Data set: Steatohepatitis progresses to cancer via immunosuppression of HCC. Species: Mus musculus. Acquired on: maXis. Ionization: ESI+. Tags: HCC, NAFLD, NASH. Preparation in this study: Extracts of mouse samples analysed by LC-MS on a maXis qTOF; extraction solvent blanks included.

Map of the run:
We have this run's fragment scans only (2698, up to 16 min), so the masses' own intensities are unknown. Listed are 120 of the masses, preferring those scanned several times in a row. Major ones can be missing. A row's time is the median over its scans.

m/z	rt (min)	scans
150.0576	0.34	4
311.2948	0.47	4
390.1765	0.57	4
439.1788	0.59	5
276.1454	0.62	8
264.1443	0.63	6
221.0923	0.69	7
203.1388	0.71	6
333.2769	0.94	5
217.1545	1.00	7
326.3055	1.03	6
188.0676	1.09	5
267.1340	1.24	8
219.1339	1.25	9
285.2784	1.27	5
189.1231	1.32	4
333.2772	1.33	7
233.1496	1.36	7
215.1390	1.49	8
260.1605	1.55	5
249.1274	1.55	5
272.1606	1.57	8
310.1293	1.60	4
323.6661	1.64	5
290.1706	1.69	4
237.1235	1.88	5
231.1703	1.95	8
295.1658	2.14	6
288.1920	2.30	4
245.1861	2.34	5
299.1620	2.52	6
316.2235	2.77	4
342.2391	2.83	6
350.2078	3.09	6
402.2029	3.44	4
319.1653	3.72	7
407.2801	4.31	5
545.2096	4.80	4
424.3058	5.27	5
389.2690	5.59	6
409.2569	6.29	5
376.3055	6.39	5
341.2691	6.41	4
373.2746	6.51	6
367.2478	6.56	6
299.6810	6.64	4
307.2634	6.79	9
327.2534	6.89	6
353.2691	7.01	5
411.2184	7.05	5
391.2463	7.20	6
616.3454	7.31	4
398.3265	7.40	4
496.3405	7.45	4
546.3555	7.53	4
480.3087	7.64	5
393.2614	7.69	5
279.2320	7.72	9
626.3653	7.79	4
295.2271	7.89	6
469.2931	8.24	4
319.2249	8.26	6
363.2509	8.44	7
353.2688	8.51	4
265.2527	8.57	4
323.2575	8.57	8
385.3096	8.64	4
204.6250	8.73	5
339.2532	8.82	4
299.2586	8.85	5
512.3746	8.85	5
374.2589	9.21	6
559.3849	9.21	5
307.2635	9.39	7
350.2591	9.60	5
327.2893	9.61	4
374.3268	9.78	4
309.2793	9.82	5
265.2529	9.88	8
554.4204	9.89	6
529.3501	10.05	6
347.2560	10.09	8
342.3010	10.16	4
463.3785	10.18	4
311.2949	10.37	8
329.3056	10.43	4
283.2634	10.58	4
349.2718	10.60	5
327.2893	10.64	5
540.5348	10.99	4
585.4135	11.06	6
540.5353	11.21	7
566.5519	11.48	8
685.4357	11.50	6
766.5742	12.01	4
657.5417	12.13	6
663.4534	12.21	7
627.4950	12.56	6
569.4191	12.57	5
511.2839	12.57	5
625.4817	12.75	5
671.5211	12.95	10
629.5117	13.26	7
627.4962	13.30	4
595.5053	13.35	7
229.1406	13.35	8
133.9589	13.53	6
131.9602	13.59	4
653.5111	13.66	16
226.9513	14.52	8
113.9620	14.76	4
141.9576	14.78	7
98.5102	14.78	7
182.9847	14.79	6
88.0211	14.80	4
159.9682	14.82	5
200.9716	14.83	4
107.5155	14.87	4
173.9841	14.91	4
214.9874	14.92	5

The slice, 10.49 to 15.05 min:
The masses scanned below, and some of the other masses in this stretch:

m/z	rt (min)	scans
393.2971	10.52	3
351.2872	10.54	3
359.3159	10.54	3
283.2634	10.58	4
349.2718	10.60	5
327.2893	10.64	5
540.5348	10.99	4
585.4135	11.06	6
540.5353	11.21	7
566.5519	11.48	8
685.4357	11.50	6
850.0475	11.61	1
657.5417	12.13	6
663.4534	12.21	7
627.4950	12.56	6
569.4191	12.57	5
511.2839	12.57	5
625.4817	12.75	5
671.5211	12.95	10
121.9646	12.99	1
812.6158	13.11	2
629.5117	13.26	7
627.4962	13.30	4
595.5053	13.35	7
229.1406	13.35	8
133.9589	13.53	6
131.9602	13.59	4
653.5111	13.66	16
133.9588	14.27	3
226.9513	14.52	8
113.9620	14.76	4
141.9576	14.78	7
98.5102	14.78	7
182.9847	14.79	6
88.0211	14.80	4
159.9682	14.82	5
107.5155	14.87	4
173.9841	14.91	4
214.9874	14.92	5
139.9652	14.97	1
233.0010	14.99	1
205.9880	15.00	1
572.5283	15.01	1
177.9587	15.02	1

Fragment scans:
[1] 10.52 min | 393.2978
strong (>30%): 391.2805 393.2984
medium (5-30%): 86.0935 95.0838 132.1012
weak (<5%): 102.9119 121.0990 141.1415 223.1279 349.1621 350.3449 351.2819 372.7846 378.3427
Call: Ion formula probably C22H42NaO4+.

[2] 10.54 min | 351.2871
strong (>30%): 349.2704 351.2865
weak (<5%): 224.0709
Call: The ion is C20H40NaO3+. Another ion of the same compound would help confirm this.

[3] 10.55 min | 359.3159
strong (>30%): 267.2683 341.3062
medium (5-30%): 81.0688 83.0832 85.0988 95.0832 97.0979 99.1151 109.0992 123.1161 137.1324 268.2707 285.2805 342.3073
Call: The ion is C21H43O4+. This scan alone may not settle the call.

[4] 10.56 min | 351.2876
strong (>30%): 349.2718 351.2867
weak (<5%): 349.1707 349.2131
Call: The ion is C20H40NaO3+. Another ion of the same compound would help confirm this.

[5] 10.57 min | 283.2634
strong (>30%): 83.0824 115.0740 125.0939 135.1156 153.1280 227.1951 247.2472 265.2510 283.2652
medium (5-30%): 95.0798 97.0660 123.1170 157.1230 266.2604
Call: Precursor loses H2O to 265.2510. Fragments with one fitting formula: 123.1170 C9H15+. No confident formula. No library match.

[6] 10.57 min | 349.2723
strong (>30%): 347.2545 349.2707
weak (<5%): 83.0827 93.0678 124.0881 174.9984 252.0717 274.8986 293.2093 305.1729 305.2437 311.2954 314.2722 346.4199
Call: Ion formula probably C22H37O3+. This scan alone may not settle the call.

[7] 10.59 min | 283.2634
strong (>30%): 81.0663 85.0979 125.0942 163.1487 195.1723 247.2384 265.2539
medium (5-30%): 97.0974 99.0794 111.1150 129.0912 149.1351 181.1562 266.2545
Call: The ion is C18H35O2+. Some main peaks are unassigned, so the spectrum may be mixed.

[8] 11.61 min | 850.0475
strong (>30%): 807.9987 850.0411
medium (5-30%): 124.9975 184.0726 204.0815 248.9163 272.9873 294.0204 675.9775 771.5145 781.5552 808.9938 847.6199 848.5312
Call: Precursor loses C3H6 to 807.9987. No confident formula. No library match.

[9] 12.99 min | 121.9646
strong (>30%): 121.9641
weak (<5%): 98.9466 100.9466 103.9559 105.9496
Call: Reads as inorganic or metal-containing ion.

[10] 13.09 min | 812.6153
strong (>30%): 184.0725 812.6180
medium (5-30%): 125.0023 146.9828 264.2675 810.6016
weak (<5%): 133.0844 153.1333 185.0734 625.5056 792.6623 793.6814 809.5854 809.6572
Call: Lipid PC 38:3 (C46H86NO8P, [M+H]+); chains and positions are not fixed. This scan alone may not settle the call.

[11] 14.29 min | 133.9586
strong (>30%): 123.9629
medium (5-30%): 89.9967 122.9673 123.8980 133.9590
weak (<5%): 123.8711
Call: Reads as inorganic or metal-containing ion. This scan alone may not settle the call.

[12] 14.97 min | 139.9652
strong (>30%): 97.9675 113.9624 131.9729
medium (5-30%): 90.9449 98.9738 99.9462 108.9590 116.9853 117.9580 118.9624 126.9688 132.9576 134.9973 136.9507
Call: Reads as inorganic or metal-containing ion.

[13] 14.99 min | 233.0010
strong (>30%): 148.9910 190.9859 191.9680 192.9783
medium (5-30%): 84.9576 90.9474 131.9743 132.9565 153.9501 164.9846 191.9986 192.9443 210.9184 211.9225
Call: Reads as inorganic or metal-containing ion.

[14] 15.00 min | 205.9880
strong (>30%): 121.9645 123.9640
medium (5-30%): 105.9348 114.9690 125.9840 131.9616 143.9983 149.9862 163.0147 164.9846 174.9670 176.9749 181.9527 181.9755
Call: Reads as inorganic or metal-containing ion.

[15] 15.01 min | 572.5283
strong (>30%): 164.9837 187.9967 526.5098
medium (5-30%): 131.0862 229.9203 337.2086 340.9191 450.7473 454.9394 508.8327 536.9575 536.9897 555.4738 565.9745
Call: Reads as inorganic or metal-containing ion.

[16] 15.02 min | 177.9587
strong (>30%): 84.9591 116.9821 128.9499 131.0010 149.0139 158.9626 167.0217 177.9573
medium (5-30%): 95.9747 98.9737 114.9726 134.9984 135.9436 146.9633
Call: Reads as inorganic or metal-containing ion.

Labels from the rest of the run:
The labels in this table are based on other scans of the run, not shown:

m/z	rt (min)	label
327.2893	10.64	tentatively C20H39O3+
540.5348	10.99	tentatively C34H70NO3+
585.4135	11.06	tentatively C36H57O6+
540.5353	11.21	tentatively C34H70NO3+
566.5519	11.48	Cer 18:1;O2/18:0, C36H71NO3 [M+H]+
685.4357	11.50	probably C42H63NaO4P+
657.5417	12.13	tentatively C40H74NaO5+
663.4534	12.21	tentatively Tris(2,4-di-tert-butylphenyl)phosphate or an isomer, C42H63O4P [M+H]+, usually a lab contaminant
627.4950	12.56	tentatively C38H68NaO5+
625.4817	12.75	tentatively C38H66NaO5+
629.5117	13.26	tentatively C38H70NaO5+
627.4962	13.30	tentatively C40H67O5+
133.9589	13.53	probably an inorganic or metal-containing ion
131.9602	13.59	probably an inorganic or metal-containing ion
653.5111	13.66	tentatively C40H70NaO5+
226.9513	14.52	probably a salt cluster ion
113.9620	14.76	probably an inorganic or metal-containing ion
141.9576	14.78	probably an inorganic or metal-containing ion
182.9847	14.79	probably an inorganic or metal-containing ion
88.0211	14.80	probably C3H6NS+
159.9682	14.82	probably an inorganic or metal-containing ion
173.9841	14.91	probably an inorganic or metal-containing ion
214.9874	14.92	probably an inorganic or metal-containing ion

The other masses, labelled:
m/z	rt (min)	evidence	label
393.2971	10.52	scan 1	tentatively C22H42NaO4+
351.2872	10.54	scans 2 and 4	probably C20H40NaO3+
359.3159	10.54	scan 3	probably C21H43O4+
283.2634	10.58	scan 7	probably C18H35O2+ (the spectrum may be mixed)
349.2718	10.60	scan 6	tentatively C22H37O3+
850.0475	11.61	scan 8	not assigned
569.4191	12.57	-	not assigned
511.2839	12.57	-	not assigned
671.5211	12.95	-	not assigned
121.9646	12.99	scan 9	probably an inorganic or metal-containing ion
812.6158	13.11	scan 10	likely PC 38:3, C46H86NO8P [M+H]+
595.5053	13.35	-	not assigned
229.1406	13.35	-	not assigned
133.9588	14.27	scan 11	probably an inorganic or metal-containing ion
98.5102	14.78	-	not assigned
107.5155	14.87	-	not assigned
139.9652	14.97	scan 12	probably an inorganic or metal-containing ion
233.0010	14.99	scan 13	probably an inorganic or metal-containing ion
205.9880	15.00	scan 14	probably an inorganic or metal-containing ion
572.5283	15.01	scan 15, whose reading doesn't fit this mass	not assigned
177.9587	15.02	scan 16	probably an inorganic or metal-containing ion